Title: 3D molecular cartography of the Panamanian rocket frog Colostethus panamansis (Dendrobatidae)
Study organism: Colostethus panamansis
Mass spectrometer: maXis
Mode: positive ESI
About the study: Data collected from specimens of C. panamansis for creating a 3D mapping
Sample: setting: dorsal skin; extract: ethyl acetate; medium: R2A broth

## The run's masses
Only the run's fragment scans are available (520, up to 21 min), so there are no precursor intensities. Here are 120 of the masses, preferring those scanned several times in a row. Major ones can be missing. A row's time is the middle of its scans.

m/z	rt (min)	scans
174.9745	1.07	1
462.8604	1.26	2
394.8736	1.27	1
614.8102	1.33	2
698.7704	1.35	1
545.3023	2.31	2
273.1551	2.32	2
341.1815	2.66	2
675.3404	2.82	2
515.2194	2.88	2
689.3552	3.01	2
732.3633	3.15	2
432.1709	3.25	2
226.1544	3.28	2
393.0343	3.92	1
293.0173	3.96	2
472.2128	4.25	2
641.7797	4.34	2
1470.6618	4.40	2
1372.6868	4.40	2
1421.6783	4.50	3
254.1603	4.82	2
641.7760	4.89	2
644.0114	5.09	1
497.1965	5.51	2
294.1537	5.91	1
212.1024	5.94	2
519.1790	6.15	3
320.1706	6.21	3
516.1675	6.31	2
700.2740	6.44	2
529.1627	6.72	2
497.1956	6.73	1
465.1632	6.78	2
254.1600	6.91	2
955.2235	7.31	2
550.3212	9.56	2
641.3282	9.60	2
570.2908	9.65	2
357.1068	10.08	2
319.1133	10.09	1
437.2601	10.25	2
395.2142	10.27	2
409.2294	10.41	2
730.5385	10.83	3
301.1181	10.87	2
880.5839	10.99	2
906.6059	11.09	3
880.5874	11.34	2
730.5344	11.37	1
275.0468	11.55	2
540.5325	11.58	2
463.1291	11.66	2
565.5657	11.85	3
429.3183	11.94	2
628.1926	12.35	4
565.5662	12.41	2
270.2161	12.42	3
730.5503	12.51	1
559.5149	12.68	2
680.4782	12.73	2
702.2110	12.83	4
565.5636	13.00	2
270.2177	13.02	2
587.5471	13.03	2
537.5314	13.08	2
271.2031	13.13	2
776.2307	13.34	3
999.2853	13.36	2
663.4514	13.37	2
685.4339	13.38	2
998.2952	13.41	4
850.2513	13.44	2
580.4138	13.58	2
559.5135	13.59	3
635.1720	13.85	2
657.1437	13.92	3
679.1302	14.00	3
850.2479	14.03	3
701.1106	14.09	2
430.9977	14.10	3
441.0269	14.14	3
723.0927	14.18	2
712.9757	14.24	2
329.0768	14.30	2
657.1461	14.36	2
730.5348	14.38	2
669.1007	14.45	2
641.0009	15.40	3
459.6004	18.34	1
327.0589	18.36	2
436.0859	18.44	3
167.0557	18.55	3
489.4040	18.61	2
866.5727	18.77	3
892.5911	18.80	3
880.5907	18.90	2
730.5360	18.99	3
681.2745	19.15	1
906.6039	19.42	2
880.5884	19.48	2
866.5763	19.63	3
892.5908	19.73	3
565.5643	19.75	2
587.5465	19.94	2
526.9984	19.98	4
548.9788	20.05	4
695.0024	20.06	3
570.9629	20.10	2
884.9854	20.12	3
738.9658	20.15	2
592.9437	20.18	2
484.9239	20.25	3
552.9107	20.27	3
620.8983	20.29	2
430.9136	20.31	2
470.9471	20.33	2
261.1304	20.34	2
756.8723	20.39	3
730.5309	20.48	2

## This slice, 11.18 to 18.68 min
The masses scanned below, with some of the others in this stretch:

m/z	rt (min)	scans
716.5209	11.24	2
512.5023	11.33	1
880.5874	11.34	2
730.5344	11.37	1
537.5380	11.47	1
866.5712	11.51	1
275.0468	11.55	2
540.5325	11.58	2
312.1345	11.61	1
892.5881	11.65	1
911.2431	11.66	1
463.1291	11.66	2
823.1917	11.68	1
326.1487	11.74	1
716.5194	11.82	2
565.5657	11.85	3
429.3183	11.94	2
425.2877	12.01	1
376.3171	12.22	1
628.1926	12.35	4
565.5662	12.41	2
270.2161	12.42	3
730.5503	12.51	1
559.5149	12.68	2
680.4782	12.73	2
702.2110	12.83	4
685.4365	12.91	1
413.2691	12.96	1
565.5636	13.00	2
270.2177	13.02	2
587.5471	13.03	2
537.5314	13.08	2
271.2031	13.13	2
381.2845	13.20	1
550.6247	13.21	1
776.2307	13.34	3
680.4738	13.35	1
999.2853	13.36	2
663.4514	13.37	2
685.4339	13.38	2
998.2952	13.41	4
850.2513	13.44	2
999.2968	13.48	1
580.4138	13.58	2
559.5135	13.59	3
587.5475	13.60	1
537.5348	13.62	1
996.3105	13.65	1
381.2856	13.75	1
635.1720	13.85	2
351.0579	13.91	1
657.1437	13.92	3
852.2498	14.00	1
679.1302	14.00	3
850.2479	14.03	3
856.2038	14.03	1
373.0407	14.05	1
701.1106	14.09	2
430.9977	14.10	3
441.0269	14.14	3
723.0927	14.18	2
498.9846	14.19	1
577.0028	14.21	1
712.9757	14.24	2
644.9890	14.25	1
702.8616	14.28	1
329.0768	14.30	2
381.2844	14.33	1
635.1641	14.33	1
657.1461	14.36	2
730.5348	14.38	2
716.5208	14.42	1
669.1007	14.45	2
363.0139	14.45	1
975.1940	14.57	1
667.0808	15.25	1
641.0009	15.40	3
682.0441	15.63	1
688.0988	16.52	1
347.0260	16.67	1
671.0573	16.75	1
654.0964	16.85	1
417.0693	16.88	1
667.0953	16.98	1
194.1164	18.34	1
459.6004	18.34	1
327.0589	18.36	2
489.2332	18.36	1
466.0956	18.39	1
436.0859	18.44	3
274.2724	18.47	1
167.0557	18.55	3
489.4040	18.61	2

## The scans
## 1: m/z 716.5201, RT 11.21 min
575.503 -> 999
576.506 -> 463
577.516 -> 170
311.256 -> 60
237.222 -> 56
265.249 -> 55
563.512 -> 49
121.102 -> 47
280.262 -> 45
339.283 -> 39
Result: phosphatidylethanolamine; PE 34:2; C39H74NO8P; [M+H]+.

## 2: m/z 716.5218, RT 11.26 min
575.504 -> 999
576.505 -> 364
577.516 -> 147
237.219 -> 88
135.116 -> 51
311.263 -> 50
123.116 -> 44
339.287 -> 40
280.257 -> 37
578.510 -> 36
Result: PE 34:2, C39H74NO8P, [M+H]+; phosphatidylethanolamine by its class-specific fragments.

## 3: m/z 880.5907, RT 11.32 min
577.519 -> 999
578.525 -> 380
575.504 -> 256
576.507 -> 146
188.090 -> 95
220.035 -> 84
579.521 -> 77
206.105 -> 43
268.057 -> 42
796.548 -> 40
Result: C45H87NO13P+; most likely C45H86NO13P as [M+H]+. No structure assigned. Confidence 0.94.

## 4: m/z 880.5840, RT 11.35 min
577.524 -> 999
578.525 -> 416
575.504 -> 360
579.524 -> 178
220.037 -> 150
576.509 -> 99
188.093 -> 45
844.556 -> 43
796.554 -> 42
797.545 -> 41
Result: Assigned ions: 577.524 C37H69O4+, 575.504 C37H67O4+, 220.037 C7H11NO5P+. C45H87NO13P+; most likely C45H86NO13P as [M+H]+. No structure assigned. Confidence 0.94.

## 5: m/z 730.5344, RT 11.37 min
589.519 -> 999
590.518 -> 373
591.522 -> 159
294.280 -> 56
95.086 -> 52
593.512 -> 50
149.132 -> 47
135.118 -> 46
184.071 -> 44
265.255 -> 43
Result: Assigned product ions: 589.519 C38H69O4+, 294.280 C19H36NO+, 149.132 C11H17+, 95.086 C7H11+. [M+H]+ of PE 35:2, C40H76NO8P (rule-based lipid annotation).

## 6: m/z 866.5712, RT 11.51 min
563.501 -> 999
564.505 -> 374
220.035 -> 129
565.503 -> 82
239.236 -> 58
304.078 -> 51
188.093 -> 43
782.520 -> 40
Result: Fragment formulas: 239.236 C16H31O+, 220.035 C7H11NO5P+, 188.093 C8H14NO4+. Best ion formula, uncertain: C44H85NO13P+. Confidence 0.66.

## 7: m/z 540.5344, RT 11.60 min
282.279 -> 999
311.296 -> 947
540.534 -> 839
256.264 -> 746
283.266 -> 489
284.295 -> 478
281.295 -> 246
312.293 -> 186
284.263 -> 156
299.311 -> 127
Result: The ion is C34H70NO3+. Confidence 0.99.

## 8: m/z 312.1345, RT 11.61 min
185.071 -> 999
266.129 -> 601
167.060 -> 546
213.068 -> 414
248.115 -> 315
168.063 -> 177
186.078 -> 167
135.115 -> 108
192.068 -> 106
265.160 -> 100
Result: Tentatively CC(C)C(NC(=O)c1cc2c(cn1)[nH]c1ccccc12)C(=O)O (C17H17N3O3, [M+H]+). Confidence 0.54.
Ranked candidates for C17H17N3O3 [M+H]+:
- CC(C)C(NC(=O)c1cc2c(cn1)[nH]c1ccccc12)C(=O)O 54%
- CC(C)C(NC(=O)c1nccc2c1[nH]c1ccccc12)C(=O)O (in silico) 5%
- something else 41%

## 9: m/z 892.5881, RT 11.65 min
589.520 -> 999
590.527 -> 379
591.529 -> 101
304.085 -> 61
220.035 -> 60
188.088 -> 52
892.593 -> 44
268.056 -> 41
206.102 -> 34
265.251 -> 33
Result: Best ion formula, uncertain: C46H87NO13P+. Confidence 0.69.

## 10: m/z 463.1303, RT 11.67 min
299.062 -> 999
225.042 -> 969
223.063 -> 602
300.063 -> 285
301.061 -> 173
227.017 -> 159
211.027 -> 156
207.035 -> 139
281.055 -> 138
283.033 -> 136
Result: Likely siloxane background ion. Confidence 0.92.

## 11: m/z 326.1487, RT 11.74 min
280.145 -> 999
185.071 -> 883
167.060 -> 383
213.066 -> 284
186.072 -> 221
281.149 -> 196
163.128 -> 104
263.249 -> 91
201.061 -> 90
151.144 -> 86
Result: C18H20N3O3+; most likely C18H19N3O3 as [M+H]+. No structure assigned. Confidence 0.94.
Ranked candidates for C18H19N3O3 [M+H]+:
- CC(C)CC(NC(=O)c1cc2c(cn1)[nH]c1ccccc12)C(=O)O 51%
- CCC(C)C(NC(=O)c1cc2c(cn1)[nH]c1ccccc12)C(=O)O 7%
- something else 42%

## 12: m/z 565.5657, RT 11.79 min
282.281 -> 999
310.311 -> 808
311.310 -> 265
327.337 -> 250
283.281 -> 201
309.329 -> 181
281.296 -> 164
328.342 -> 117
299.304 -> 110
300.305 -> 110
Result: Peaks explained: 310.311 C20H40NO+, 282.281 C18H36NO+. C36H73N2O2+; most likely C36H72N2O2 as [M+H]+. No structure assigned. Confidence 0.96.
Ranked candidates for C36H72N2O2 [M+H]+:
- N-[2-(hexadecanoylamino)ethyl]octadecanamide, CCCCCCCCCCCCCCCCCC(=O)NCCNC(=O)CCCCCCCCCCCCCCC 56%
- something else 44%

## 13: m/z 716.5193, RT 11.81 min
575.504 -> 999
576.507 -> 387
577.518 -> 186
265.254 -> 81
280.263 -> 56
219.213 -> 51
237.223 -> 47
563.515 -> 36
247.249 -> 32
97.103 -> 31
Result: Level 3: PE 34:2 | C39H74NO8P | [M+H]+.

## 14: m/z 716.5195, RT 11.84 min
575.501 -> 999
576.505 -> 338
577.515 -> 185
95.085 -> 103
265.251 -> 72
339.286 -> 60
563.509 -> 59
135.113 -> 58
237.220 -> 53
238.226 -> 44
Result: Level 3: PE 34:2 | C39H74NO8P | [M+H]+. Sum composition; the individual chains are not resolved.

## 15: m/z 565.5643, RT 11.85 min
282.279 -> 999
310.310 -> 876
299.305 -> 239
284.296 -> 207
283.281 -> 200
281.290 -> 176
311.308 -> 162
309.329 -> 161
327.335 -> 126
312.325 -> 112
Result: C36H73N2O2+; most likely C36H72N2O2 as [M+H]+. No structure assigned. Confidence 0.95.
Ranked candidates for C36H72N2O2 [M+H]+:
- N-[2-(hexadecanoylamino)ethyl]octadecanamide, CCCCCCCCCCCCCCCCCC(=O)NCCNC(=O)CCCCCCCCCCCCCCC 56%
- something else 44%

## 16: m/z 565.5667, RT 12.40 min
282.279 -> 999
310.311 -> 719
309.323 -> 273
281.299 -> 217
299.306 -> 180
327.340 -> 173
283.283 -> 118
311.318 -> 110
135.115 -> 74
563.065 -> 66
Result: C36H73N2O2+; most likely C36H72N2O2 as [M+H]+. No structure assigned. Confidence 0.94.
Ranked candidates for C36H72N2O2 [M+H]+:
- N-[2-(hexadecanoylamino)ethyl]octadecanamide, CCCCCCCCCCCCCCCCCC(=O)NCCNC(=O)CCCCCCCCCCCCCCC 56%
- something else 44%

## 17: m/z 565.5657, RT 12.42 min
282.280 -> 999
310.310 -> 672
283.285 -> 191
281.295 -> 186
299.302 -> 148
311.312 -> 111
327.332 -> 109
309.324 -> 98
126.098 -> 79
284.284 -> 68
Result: C36H73N2O2+; most likely C36H72N2O2 as [M+H]+. No structure assigned. Confidence 0.95.
Ranked candidates for C36H72N2O2 [M+H]+:
- N-[2-(hexadecanoylamino)ethyl]octadecanamide, CCCCCCCCCCCCCCCCCC(=O)NCCNC(=O)CCCCCCCCCCCCCCC 56%
- something else 44%

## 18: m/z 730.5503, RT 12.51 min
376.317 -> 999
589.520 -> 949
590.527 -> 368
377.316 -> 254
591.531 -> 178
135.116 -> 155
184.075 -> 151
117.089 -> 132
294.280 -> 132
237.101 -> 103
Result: Formula candidates: C40H76NO10+ 0.20.

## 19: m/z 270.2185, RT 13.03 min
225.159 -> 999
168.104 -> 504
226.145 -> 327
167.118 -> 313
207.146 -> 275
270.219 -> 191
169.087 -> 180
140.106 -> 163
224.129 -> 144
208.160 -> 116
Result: Fragments: 225.159 C12H21N2O2+, 168.104 C9H14NO2+. Best ion formula, uncertain: C14H28N3O2+. Confidence 0.86.

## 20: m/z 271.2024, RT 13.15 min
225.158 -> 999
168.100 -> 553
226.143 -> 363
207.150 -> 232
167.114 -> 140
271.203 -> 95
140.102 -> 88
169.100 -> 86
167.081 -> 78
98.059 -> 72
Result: Formula candidates: C14H27N2O3+ 0.45. Neutral losses: C2H7N to 226.143.

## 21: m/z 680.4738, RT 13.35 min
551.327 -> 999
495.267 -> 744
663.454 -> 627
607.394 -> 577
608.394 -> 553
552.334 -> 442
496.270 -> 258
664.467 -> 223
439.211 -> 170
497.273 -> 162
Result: Peaks explained: 663.454 C42H64O4P+, 551.327 C34H48O4P+, 495.267 C30H40O4P+. Tentatively Tris(2,4-di-tert-butylphenyl)phosphate, CC(C)(C)c1ccc(OP(=O)(Oc2ccc(C(C)(C)C)cc2C(C)(C)C)Oc2ccc(C(C)(C)C)cc2C(C)(C)C)c(C(C)(C)C)c1 or a related isomer (C42H63O4P, [M+NH4]+). Confidence 0.59.
Ranked candidates for C42H63O4P [M+NH4]+:
- Tris(2,4-di-tert-butylphenyl)phosphate, CC(C)(C)c1ccc(OP(=O)(Oc2ccc(C(C)(C)C)cc2C(C)(C)C)Oc2ccc(C(C)(C)C)cc2C(C)(C)C)c(C(C)(C)C)c1 38%
- something else 62%

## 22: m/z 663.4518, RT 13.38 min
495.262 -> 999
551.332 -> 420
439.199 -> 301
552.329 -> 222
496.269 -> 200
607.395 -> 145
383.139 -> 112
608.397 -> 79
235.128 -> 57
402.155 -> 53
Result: Comes out with scan 21, and the two masses fit one molecule, C42H63O4P, as [M+NH4]+ there and [M+H]+ here. So this ion is probably C42H64O4P+.

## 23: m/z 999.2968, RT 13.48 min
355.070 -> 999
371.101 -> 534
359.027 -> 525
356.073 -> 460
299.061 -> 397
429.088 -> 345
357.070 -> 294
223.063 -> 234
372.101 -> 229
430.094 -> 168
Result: Likely siloxane background ion. Confidence 0.95.

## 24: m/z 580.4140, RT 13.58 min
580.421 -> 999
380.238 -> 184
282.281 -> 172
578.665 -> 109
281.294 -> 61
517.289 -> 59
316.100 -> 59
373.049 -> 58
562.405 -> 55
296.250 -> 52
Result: Neutral losses: H2O to 562.405.

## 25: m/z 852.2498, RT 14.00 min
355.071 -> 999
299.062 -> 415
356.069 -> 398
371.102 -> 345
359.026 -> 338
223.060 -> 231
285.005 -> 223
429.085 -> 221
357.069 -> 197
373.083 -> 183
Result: Likely siloxane background ion. Confidence 0.95.

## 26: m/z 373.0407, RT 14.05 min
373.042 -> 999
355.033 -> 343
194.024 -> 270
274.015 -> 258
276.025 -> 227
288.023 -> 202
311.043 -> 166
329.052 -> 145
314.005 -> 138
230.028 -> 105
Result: Formula candidates: C11H15N2NaO9P+ 0.20. Neutral losses: H2O to 355.033, CO2 to 329.052.

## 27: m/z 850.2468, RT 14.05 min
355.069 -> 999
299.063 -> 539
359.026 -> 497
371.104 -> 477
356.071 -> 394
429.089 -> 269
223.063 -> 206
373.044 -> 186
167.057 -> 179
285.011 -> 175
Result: Likely siloxane background ion. Confidence 0.95.

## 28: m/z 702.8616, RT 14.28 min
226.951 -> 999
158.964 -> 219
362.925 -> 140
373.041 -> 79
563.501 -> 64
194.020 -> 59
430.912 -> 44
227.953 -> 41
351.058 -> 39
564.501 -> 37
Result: Likely salt cluster ion. A better scan would help confirm this. Confidence 0.64.

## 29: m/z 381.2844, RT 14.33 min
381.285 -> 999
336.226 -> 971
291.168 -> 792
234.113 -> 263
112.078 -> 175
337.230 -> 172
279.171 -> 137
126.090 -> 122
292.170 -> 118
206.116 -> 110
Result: Assigned ions: 336.226 C18H30N3O3+, 279.171 C15H23N2O3+. C20H37N4O3+; most likely C20H36N4O3 as [M+H]+. No structure assigned. Confidence 0.83.

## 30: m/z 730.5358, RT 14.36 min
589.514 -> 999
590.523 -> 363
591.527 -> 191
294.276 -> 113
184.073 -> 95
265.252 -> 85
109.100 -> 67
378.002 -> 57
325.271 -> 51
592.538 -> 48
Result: The ion is C40H77NO8P+. Confidence 0.99.

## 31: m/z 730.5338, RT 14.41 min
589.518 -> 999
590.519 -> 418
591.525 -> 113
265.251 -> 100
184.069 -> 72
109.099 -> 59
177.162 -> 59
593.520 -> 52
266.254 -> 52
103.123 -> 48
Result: The ion is C40H77NO8P+. Confidence 0.99. Class: Glycerophospholipids.

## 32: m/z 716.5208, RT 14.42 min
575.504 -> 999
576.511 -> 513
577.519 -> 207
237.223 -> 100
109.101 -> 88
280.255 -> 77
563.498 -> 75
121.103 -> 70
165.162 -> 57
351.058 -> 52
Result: Lipid: PE 34:2 (C39H74NO8P, [M+H]+).

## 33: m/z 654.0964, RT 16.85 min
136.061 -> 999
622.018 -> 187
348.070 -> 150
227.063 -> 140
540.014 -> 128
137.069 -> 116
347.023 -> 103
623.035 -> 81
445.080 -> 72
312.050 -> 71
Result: C19H26N7O15P2+; most likely C19H25N7O15P2 as [M+H]+. No structure assigned. Confidence 0.75.
Ranked candidates for C19H25N7O15P2 [M+H]+:
- Nc1ncnc2c1ncn2C1OC(CO)C(OP(=O)(O)OCC2OC(n3ccc(=O)[nH]c3=O)C(O)C2OP(=O)(O)O)C1O 23%
- Nc1ncnc2c1ncn2C1OC(COP(=O)(O)OP(=O)(O)OCC2OC(n3ccc(=O)[nH]c3=O)C(O)C2O)C(O)C1O 6%
- Nc1ncnc2c1ncn2C1OC(COP(=O)(OCC2OC(n3ccc(=O)[nH]c3=O)C(O)C2O)OP(=O)(O)O)C(O)C1O 5%
- Nc1ncnc2c1ncn2C1OC(CO)C(O)C1OP(=O)(OCC1OC(n2ccc(=O)[nH]c2=O)C(O)C1O)OP(=O)(O)O 3%
- something else 63%

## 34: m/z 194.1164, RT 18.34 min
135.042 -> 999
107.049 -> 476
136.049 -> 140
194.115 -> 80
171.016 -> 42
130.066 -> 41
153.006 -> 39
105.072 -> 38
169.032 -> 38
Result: Peaks explained: 135.042 C8H7O2+, 130.066 C9H8N+, 107.049 C7H7O+. The ion is C11H16NO2+. Confidence 0.92.

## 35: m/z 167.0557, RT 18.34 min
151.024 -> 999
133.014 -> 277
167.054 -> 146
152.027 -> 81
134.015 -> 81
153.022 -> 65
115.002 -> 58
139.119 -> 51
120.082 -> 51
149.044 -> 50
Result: Formula candidates: C6H7N4O2+ 0.18.

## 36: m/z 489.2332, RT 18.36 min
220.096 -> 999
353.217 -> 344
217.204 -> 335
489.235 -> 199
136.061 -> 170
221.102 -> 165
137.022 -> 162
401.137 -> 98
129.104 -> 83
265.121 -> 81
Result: Formula candidates: C24H33N4O7+ 0.14.

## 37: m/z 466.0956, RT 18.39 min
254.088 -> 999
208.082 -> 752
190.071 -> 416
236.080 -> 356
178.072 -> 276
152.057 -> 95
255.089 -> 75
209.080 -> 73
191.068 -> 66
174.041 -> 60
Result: C14H21N5O11P+; most likely C14H20N5O11P as [M+H]+. No structure assigned. Confidence 0.83. Class: Purine nucleotides.
Ranked candidates for C14H20N5O11P [M+H]+:
- O=C(O)C(CCO)Nc1nc2c(ncn2C2OC(COP(=O)(O)O)C(O)C2O)c(=O)[nH]1 13%
- CC(Nc1nc2c(ncn2C2OC(COP(=O)(O)O)C(O)C2O)c(=O)[nH]1)C(O)C(=O)O (in silico) 7%
- something else 80%

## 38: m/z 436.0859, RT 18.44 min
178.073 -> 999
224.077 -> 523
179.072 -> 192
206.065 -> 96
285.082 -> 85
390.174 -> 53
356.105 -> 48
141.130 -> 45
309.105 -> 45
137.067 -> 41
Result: Likely CC(Nc1nc2c(ncn2C2OC(COP(=O)(O)O)C(O)C2O)c(=O)[nH]1)C(=O)O (C13H18N5O10P, [M+H]+). Confidence 0.75.
Ranked candidates for C13H18N5O10P [M+H]+:
- CC(Nc1nc2c(ncn2C2OC(COP(=O)(O)O)C(O)C2O)c(=O)[nH]1)C(=O)O 75%
- something else 25%

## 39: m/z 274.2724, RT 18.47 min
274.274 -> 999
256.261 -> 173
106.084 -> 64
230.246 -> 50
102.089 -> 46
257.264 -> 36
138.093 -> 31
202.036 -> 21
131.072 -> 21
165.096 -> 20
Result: The ion is C16H36NO2+. A better scan would help confirm this.

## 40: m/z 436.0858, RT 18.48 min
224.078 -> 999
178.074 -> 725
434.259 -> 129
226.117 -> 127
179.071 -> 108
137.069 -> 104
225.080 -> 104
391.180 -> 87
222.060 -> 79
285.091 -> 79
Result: Tentatively CC(Nc1nc2c(ncn2C2OC(COP(=O)(O)O)C(O)C2O)c(=O)[nH]1)C(=O)O (C13H18N5O10P, [M+H]+). Confidence 0.69. Class: Purine nucleotides. A better scan would help confirm this.
Ranked candidates for C13H18N5O10P [M+H]+:
- CC(Nc1nc2c(ncn2C2OC(COP(=O)(O)O)C(O)C2O)c(=O)[nH]1)C(=O)O 69%
- something else 31%

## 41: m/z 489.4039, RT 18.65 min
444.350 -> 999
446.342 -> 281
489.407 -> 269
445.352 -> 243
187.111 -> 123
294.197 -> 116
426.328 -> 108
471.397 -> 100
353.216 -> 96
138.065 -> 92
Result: Formula candidates: C30H53N2O3+ 0.81. The first would be C30H52N2O3 as [M+H]+. Neutral losses: H2O to 471.397.

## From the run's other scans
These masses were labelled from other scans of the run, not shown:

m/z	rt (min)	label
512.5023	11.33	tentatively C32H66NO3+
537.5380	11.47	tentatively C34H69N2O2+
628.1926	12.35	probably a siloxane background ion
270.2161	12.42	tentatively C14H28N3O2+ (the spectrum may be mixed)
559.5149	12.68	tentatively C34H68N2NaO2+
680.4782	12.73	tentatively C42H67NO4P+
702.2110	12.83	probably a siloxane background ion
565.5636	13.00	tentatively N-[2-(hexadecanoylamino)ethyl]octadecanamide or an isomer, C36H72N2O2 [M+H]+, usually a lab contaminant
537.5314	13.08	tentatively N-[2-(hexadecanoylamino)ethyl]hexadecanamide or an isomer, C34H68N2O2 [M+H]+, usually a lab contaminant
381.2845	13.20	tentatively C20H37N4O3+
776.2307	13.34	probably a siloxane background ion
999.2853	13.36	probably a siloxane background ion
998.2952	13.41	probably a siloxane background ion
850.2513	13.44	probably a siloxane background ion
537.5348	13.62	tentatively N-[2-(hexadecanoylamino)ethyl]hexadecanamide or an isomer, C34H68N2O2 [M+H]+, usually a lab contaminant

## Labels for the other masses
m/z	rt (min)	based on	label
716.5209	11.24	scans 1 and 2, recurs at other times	PE 34:2, C39H74NO8P [M+H]+ (perhaps background, or a peak's tail)
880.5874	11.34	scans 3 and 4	probably C45H86NO13P [M+H]+
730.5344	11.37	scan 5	PE 35:2, C40H76NO8P [M+H]+
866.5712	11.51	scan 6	tentatively C44H85NO13P+
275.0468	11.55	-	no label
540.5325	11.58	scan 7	C34H70NO3+
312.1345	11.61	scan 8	tentatively CC(C)C(NC(=O)c1cc2c(cn1)[nH]c1ccccc12)C(=O)O, C17H17N3O3 [M+H]+
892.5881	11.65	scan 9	tentatively C46H87NO13P+
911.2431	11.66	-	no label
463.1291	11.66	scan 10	probably a siloxane background ion
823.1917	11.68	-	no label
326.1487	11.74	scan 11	probably C18H19N3O3 [M+H]+
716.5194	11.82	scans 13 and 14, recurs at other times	PE 34:2, C39H74NO8P [M+H]+ (perhaps background, or a peak's tail)
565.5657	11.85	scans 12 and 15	probably C36H72N2O2 [M+H]+
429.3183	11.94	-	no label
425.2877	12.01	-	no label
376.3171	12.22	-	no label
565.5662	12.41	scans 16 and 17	probably C36H72N2O2 [M+H]+
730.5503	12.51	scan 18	no label
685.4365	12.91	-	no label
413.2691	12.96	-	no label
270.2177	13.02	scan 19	tentatively C14H28N3O2+
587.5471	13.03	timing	probably [M+Na]+ of the molecule that gives 565.5636 (tentatively N-[2-(hexadecanoylamino)ethyl]octadecanamide or an isomer), usually a lab contaminant
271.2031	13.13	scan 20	no label
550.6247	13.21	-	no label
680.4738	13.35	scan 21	tentatively Tris(2,4-di-tert-butylphenyl)phosphate or an isomer, C42H63O4P [M+NH4]+, usually a lab contaminant
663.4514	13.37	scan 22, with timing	probably [M+H]+ of the molecule that gives 680.4738 (tentatively Tris(2,4-di-tert-butylphenyl)phosphate or an isomer), usually a lab contaminant
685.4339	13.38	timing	probably [M+Na]+ of the molecule that gives 680.4738 (tentatively Tris(2,4-di-tert-butylphenyl)phosphate or an isomer), usually a lab contaminant
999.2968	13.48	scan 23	probably a siloxane background ion
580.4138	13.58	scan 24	no label
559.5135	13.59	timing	probably [M+Na]+ of the molecule that gives 537.5348 (tentatively N-[2-(hexadecanoylamino)ethyl]hexadecanamide or an isomer), usually a lab contaminant
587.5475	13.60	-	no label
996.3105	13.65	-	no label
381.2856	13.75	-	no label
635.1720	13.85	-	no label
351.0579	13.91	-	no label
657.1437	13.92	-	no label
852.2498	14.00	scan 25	probably a siloxane background ion
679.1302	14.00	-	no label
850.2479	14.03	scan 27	probably a siloxane background ion
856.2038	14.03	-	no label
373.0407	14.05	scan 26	no label
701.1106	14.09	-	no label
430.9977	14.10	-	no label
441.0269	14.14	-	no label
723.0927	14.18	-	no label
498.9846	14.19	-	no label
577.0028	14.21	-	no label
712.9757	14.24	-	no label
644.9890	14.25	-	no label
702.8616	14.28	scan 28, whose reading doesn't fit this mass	no label
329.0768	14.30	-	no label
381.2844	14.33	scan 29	probably C20H36N4O3 [M+H]+
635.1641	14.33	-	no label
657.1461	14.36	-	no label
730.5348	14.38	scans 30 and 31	C40H77NO8P+
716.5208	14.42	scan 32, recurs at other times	PE 34:2, C39H74NO8P [M+H]+ (perhaps background, or a peak's tail)
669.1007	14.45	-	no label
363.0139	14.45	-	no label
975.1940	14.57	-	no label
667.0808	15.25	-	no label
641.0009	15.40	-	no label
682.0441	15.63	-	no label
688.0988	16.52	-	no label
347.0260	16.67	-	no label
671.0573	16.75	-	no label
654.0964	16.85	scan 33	probably C19H25N7O15P2 [M+H]+
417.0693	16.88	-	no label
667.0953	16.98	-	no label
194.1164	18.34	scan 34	C11H16NO2+
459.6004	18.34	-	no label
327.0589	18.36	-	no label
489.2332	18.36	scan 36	no label
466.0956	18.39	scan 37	probably C14H20N5O11P [M+H]+
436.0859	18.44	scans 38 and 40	likely CC(Nc1nc2c(ncn2C2OC(COP(=O)(O)O)C(O)C2O)c(=O)[nH]1)C(=O)O, C13H18N5O10P [M+H]+
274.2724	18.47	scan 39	probably C16H36NO2+
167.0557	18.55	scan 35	no label
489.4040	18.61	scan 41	no label

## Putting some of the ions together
- At 13.00 min, 2 masses probably come from one molecule, tentatively N-[2-(hexadecanoylamino)ethyl]octadecanamide or an isomer (C36H72N2O2), usually a lab contaminant: 565.5636 [M+H]+ and 587.5471 [M+Na]+.
- At 13.35 min, 3 masses probably come from one molecule, tentatively Tris(2,4-di-tert-butylphenyl)phosphate or an isomer (C42H63O4P), usually a lab contaminant: 680.4738 [M+NH4]+, 663.4514 [M+H]+ and 685.4339 [M+Na]+.
- At 13.62 min, 2 masses probably come from one molecule, tentatively N-[2-(hexadecanoylamino)ethyl]hexadecanamide or an isomer (C34H68N2O2), usually a lab contaminant: 537.5348 [M+H]+ and 559.5135 [M+Na]+.